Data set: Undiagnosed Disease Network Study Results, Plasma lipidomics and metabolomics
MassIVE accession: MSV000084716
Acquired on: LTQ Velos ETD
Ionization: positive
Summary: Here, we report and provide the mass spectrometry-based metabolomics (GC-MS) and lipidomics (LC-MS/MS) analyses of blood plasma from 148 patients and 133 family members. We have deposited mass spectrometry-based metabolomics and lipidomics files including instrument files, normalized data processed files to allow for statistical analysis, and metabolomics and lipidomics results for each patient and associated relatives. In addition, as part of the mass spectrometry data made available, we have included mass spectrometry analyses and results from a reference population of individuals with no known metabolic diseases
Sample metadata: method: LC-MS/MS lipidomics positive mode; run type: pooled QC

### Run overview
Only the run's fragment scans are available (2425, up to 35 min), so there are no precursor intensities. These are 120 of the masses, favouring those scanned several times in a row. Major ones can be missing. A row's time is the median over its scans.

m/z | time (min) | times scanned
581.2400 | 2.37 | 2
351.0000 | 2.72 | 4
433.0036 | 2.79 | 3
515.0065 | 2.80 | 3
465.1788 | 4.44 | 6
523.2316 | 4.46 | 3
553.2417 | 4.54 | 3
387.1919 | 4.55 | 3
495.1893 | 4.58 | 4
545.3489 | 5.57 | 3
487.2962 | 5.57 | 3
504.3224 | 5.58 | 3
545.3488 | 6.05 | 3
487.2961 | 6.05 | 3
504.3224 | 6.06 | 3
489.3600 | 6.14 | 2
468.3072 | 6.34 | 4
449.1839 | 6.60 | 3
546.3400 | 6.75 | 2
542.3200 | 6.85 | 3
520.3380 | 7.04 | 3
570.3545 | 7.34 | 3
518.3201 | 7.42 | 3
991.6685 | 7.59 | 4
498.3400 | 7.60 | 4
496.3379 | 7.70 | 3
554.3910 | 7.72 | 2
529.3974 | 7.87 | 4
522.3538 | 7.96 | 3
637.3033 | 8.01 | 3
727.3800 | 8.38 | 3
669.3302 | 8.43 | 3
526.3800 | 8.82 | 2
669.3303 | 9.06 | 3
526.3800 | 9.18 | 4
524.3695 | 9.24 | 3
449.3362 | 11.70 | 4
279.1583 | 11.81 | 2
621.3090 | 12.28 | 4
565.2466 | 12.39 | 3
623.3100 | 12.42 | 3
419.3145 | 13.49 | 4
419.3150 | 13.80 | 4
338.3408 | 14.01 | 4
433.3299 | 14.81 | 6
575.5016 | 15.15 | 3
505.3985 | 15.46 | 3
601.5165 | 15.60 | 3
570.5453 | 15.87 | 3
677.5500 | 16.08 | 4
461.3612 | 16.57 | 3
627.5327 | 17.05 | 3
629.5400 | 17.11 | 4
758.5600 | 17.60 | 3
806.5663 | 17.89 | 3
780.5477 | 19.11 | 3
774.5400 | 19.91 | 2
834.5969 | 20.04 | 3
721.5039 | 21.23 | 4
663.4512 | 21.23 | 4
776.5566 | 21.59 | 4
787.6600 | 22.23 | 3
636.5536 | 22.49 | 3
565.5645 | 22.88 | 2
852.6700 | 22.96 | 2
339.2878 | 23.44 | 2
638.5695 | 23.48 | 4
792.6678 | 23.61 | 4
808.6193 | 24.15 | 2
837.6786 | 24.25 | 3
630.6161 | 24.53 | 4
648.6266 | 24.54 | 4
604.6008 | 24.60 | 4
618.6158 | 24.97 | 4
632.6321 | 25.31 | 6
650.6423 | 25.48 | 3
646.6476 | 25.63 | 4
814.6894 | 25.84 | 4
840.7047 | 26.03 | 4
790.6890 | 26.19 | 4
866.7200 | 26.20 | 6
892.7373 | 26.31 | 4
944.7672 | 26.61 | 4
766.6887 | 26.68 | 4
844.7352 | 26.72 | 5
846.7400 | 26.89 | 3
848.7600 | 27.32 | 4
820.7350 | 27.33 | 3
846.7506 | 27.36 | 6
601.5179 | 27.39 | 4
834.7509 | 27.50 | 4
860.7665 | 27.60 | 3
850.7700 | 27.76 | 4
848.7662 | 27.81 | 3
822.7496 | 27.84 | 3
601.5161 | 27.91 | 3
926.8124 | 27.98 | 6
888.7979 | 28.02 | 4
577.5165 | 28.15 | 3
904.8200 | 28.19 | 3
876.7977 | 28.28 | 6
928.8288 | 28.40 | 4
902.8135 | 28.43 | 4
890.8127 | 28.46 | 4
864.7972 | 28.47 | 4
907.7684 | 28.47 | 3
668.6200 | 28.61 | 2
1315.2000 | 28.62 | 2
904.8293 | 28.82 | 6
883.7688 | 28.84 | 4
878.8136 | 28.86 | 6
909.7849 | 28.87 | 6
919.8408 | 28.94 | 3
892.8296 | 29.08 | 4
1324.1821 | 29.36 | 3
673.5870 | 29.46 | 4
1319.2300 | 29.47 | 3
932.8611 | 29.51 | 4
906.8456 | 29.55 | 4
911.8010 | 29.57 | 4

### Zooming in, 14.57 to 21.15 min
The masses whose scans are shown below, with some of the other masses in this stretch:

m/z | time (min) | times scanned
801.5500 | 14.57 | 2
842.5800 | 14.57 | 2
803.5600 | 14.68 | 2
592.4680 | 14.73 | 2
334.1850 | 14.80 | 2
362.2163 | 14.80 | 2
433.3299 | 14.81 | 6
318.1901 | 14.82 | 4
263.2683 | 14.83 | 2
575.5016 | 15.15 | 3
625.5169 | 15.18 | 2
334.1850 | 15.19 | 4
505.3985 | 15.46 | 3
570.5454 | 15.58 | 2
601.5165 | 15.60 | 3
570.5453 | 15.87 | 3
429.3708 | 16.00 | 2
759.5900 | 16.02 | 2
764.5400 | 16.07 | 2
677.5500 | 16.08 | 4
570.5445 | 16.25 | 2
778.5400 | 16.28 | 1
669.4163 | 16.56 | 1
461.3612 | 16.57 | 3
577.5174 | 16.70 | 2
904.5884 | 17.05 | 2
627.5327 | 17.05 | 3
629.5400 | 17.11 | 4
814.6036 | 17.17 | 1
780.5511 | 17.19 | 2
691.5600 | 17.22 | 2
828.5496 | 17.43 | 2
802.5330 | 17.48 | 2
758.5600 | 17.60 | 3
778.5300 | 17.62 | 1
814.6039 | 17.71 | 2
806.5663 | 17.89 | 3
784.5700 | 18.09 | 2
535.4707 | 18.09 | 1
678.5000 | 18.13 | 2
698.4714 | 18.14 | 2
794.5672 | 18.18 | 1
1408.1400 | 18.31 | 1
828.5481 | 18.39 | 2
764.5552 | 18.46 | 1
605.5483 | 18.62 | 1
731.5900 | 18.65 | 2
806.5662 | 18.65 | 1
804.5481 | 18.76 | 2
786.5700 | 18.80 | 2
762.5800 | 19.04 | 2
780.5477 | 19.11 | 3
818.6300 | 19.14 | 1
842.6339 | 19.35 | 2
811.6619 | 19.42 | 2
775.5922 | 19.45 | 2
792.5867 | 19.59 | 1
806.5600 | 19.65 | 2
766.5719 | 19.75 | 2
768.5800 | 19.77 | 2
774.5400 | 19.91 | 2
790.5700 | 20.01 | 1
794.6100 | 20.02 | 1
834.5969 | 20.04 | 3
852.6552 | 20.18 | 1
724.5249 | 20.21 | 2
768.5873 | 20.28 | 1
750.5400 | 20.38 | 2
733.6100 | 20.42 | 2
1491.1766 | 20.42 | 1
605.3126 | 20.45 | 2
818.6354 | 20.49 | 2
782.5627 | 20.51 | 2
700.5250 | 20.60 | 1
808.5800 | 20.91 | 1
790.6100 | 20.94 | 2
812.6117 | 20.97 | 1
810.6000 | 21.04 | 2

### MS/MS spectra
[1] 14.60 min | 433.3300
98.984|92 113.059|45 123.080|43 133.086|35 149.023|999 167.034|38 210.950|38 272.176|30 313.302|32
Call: Likely formula C27H44O4 ([M+H]+, ion C27H45O4+). Estimated probability 0.74. Likely class: Benzene and substituted derivatives. This scan alone may not settle the call.
Peaks: 149.023 C8H5O3+; 123.080 C8H11O+; 113.059 C6H9O2+

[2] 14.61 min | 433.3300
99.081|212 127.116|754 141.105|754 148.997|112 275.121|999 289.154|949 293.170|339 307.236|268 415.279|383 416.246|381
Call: Ion formula probably C27H45O4+. This scan alone may not settle the call. Some main peaks are unassigned, so the spectrum may be mixed.

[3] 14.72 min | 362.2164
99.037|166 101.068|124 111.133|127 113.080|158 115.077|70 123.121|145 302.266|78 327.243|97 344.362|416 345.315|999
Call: Composition C17H32NO7+; not identified further. This scan alone may not settle the call.

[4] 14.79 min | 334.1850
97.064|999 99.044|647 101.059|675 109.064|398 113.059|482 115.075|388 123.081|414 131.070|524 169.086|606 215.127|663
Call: Ion formula probably C15H28NO7+. The call may need more than this one scan. Estimated probability 0.82.
Peaks: 215.127 C11H19O4+; 169.086 C9H13O3+; 131.070 C6H11O3+; 123.081 C8H11O+; 115.075 C6H11O2+; 113.059 C6H9O2+; 109.064 C7H9O+; 101.059 C5H9O2+; 99.044 C5H7O2+; 97.064 C6H9O+

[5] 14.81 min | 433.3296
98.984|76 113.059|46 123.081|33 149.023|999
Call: Likely formula C27H44O4 ([M+H]+, ion C27H45O4+). Estimated probability 0.74. Likely class: Benzene and substituted derivatives. This scan alone may not settle the call.
Peaks: 149.023 C8H5O3+; 113.059 C6H9O2+

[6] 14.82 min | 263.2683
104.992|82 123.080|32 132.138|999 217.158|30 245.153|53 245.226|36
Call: Ion formula probably C14H35N2O2+. Estimated probability 0.74.
Peaks: 132.138 C7H18NO+

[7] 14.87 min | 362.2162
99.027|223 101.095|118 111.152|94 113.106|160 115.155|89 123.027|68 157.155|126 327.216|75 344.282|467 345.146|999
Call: Composition C17H32NO7+; not identified further. This scan alone may not settle the call.

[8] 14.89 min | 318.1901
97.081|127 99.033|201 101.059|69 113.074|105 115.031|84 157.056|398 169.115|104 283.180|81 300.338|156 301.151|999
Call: Composition C15H28NO6+; not identified further. This scan alone may not settle the call.

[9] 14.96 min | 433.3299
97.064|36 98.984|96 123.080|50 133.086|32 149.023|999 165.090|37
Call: Ion formula probably C27H45O4+. Estimated probability 0.87.
Peaks: 149.023 C8H5O3+; 123.080 C8H11O+

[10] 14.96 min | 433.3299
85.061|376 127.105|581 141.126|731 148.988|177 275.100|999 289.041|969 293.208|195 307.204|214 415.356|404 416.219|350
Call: Ion formula probably C27H45O4+. This scan alone may not settle the call. Some main peaks are unassigned, so the spectrum may be mixed.

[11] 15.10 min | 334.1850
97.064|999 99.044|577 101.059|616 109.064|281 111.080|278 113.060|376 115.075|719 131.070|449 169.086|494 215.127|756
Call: Ion formula probably C15H28NO7+. The call may need more than this one scan. Estimated probability 0.80.
Peaks: 215.127 C11H19O4+; 169.086 C9H13O3+; 131.070 C6H11O3+; 115.075 C6H11O2+; 113.060 C6H9O2+; 111.080 C7H11O+; 109.064 C7H9O+; 101.059 C5H9O2+; 99.044 C5H7O2+; 97.064 C6H9O+

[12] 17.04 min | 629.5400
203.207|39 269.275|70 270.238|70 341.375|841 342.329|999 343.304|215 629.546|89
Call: Ion formula probably C41H71O4+. The selected precursor is its M+2 isotope peak.

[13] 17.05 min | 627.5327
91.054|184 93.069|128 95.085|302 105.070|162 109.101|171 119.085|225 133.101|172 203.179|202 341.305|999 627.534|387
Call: Ion formula probably C41H71O4+.
Peaks: 627.534 C41H71O4+ (precursor); 341.305 C21H41O3+; 203.179 C15H23+; 133.101 C10H13+; 119.085 C9H11+; 109.101 C8H13+; 105.070 C8H9+; 95.085 C7H11+; 93.069 C7H9+; 91.054 C7H7+

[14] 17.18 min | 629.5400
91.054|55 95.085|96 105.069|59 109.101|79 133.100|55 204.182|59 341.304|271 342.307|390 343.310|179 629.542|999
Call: Ion formula probably C41H71O4+. The selected precursor is its M+2 isotope peak.

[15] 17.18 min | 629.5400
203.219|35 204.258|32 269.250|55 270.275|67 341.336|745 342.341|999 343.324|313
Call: Ion formula probably C41H71O4+. The selected precursor is its M+2 isotope peak.

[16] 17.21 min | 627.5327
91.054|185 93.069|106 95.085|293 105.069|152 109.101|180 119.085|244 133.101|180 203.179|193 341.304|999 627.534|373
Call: Ion formula probably C41H71O4+.
Peaks: 627.534 C41H71O4+ (precursor); 341.304 C21H41O3+; 203.179 C15H23+; 133.101 C10H13+; 119.085 C9H11+; 109.101 C8H13+; 105.069 C8H9+; 95.085 C7H11+; 93.069 C7H9+; 91.054 C7H7+

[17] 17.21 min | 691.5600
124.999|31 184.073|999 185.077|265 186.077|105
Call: Reads as inorganic or metal-containing ion. This scan alone may not settle the call. Estimated probability 0.75.

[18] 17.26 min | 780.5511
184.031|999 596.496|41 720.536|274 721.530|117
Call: Probably PC 36:5, C44H78NO8P, as [M+H]+. This scan alone may not settle the call. Estimated probability 0.83.

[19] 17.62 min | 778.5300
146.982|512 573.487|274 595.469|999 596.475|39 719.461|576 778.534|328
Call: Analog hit: PC 34:1 | [M+Na]+ | delta -4.0313 | -H4. So [M+Na]+ of C42H78NO8P. Suggests four fewer hydrogens (two more double bonds or rings).
Peaks: 778.534 C42H78NNaO8P+ (precursor); 146.982 C2H5NaO4P+

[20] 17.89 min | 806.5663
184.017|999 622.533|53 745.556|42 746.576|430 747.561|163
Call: Ion formula probably C46H81NO8P+. This scan alone may not settle the call.

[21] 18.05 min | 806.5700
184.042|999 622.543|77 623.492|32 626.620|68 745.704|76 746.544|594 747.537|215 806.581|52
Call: Ion formula probably C46H81NO8P+. This scan alone may not settle the call.

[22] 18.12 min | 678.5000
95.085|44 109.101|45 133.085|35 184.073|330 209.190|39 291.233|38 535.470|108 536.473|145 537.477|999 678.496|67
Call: Reads as inorganic or metal-containing ion. This scan alone may not settle the call. Estimated probability 0.76.

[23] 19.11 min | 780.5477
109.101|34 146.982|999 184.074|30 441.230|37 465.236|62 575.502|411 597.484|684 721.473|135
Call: Likely formula C42H80NO8P ([M+Na]+, ion C42H80NNaO8P+). Estimated probability 0.83. Likely class: Glycerophospholipids.
Peaks: 721.473 C39H71NaO8P+; 575.502 C37H67O4+; 465.236 C23H39NaO6P+; 146.982 C2H5NaO4P+

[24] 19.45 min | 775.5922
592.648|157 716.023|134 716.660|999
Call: Ion formula probably C42H84N2O8P+. This scan alone may not settle the call. Some main peaks are unassigned, so the spectrum may be mixed.

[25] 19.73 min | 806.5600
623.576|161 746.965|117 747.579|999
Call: Ion formula probably C44H82NNaO8P+. This scan alone may not settle the call.

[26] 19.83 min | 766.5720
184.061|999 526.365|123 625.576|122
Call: Probably PC 36:3, C44H82NO8P, as [M+H-H2O]+. Estimated probability 0.82.
Peaks: 526.365 C29H53NO5P+; 184.061 C8H10NO4+

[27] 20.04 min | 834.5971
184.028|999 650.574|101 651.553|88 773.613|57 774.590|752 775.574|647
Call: Ion formula probably C48H85NO8P+. This scan alone may not settle the call. Estimated probability 0.73.
Peaks: 774.590 C47H83O6P+•; 184.028 C8H9O3P+•

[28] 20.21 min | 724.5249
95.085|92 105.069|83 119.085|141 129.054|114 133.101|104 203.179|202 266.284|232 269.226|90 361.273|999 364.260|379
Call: Composition C41H75NO7P+; not identified further. Estimated probability 1.00. Likely class: Glycerophospholipids.
Peaks: 364.260 C18H39NO4P+; 361.273 C23H37O3+; 269.226 C20H29+; 266.284 C18H36N+; 203.179 C15H23+; 133.101 C10H13+; 129.054 C6H9O3+; 119.085 C9H11+; 105.069 C8H9+; 95.085 C7H11+

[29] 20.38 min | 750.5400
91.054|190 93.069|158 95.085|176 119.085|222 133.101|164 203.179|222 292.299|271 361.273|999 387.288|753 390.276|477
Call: Composition C43H77NO7P+; not identified further. Estimated probability 1.00. Likely class: Glycerophospholipids.
Peaks: 390.276 C20H41NO4P+; 387.288 C25H39O3+; 361.273 C23H37O3+; 292.299 C20H38N+; 203.179 C15H23+; 133.101 C10H13+; 119.085 C9H11+; 95.085 C7H11+; 93.069 C7H9+; 91.054 C7H7+

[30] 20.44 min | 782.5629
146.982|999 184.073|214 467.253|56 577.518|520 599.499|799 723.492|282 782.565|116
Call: [M+Na]+ of PC 34:1, C42H82NO8P. Estimated probability 0.97.
Peaks: 782.565 C42H82NNaO8P+ (precursor); 723.492 C39H73NaO8P+; 467.253 C23H41NaO6P+; 146.982 C2H5NaO4P+

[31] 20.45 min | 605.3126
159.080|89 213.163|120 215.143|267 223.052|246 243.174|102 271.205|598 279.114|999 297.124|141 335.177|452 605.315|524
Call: Level 2: Bis (2,4-di-tert-butylphenyl) pentaerythritol diphosphite | C33H50O6P2 | [M+H]+ | CC(C)(C)c1ccc(OP2OCC3(CO2)COP(Oc2ccc(C(C)(C)C)cc2C(C)(C)C)OC3)c(C(C)(C)C)c1 No standard was run, so an isomer is possible.
Peaks: 605.315 C33H51O6P2+ (precursor); 335.177 C19H28O3P+; 279.114 C15H20O3P+; 271.205 C19H27O+; 243.174 C17H23O+; 223.052 C11H12O3P+; 215.143 C15H19O+; 213.163 C16H21+; 159.080 C11H11O+

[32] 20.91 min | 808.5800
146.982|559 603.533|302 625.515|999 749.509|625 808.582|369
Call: Ion formula probably C44H84NNaO8P+. Estimated probability 0.64. Likely class: Glycerophospholipids.
Peaks: 808.582 C44H84NNaO8P+ (precursor); 749.509 C41H75NaO8P+; 146.982 C2H5NaO4P+

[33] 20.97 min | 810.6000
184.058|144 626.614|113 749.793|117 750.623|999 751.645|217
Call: Ion formula probably C46H85NO8P+. This scan alone may not settle the call.

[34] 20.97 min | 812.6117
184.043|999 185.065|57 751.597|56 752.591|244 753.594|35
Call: Ion formula probably C44H88NNaO8P+. Estimated probability 0.69. Likely class: Glycerophospholipids. This scan alone may not settle the call.
Peaks: 752.591 C42H84NNaO6P+; 751.597 C43H85NaO6P+

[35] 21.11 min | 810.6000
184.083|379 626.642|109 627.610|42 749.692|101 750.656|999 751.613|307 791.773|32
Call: Ion formula probably C46H85NO8P+. This scan alone may not settle the call. Some main peaks are unassigned, so the spectrum may be mixed.

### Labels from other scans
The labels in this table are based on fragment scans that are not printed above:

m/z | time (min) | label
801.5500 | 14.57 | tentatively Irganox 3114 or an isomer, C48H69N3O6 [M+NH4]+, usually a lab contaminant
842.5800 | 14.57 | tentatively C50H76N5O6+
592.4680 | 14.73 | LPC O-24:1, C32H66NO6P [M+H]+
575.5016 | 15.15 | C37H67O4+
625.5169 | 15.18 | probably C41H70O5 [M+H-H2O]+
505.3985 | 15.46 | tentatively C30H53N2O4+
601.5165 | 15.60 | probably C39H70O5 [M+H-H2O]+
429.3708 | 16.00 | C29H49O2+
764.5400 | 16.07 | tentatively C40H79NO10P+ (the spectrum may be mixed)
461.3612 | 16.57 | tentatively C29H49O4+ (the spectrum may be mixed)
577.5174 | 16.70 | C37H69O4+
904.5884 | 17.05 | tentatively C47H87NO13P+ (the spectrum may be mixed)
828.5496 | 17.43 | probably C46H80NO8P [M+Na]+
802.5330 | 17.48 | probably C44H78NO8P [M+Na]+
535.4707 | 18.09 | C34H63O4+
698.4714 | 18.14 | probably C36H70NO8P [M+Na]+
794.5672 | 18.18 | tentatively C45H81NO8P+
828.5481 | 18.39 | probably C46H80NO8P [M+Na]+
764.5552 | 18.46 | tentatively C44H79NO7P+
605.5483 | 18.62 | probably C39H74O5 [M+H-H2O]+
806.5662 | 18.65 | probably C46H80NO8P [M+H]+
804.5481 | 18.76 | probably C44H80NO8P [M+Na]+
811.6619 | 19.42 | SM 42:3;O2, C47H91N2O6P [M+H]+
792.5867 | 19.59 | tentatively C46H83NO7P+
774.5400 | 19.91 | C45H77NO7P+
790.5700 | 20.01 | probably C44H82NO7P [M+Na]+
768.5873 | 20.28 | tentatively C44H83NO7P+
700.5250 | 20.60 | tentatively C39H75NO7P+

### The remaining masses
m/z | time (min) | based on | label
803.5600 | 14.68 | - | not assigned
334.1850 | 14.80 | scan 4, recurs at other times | tentatively C15H28NO7+ (perhaps background, or a peak's tail)
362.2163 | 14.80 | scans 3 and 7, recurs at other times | probably C17H32NO7+ (perhaps background, or a peak's tail)
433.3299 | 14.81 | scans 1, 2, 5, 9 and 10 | probably C27H44O4 [M+H]+
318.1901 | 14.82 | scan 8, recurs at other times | probably C15H28NO6+ (perhaps background, or a peak's tail)
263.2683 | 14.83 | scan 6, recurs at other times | tentatively C14H35N2O2+ (perhaps background, or a peak's tail)
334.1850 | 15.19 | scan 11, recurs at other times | tentatively C15H28NO7+ (perhaps background, or a peak's tail)
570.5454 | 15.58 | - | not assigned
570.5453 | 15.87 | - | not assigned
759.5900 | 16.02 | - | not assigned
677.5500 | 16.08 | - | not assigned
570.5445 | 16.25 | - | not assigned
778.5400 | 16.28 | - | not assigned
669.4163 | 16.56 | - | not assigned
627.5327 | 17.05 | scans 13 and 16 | tentatively C41H71O4+
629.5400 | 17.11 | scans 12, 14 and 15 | perhaps an isotope peak of C41H71O4+
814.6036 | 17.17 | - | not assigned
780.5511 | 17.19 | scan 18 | likely PC 36:5, C44H78NO8P [M+H]+
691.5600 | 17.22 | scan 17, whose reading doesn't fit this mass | not assigned
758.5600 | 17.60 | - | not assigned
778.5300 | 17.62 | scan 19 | probably C42H78NO8P [M+Na]+
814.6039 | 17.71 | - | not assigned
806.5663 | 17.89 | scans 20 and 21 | tentatively C46H81NO8P+
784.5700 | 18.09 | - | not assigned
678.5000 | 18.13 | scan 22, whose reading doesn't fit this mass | not assigned
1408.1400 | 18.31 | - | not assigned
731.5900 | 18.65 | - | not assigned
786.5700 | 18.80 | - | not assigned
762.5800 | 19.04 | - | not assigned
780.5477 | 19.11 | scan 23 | probably C42H80NO8P [M+Na]+
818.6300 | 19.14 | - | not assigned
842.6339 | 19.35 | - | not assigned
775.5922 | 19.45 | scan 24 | tentatively C42H84N2O8P+ (the spectrum may be mixed)
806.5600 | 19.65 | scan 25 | tentatively C44H82NNaO8P+
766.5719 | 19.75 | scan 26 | likely PC 36:3, C44H82NO8P [M+H-H2O]+
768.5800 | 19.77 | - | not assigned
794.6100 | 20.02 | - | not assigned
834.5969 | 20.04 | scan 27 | tentatively C48H85NO8P+
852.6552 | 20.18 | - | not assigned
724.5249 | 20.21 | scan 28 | C41H75NO7P+
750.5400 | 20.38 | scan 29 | C43H77NO7P+
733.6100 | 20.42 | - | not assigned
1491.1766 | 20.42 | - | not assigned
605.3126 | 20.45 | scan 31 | putatively Bis (2,4-di-tert-butylphenyl) pentaerythritol diphosphite, C33H50O6P2 [M+H]+, usually a lab contaminant
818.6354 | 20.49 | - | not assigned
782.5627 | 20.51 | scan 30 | PC 34:1, C42H82NO8P [M+Na]+
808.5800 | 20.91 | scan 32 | tentatively C44H84NNaO8P+
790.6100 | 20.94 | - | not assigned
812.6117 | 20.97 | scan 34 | tentatively C44H88NNaO8P+
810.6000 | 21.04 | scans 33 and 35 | tentatively C46H85NO8P+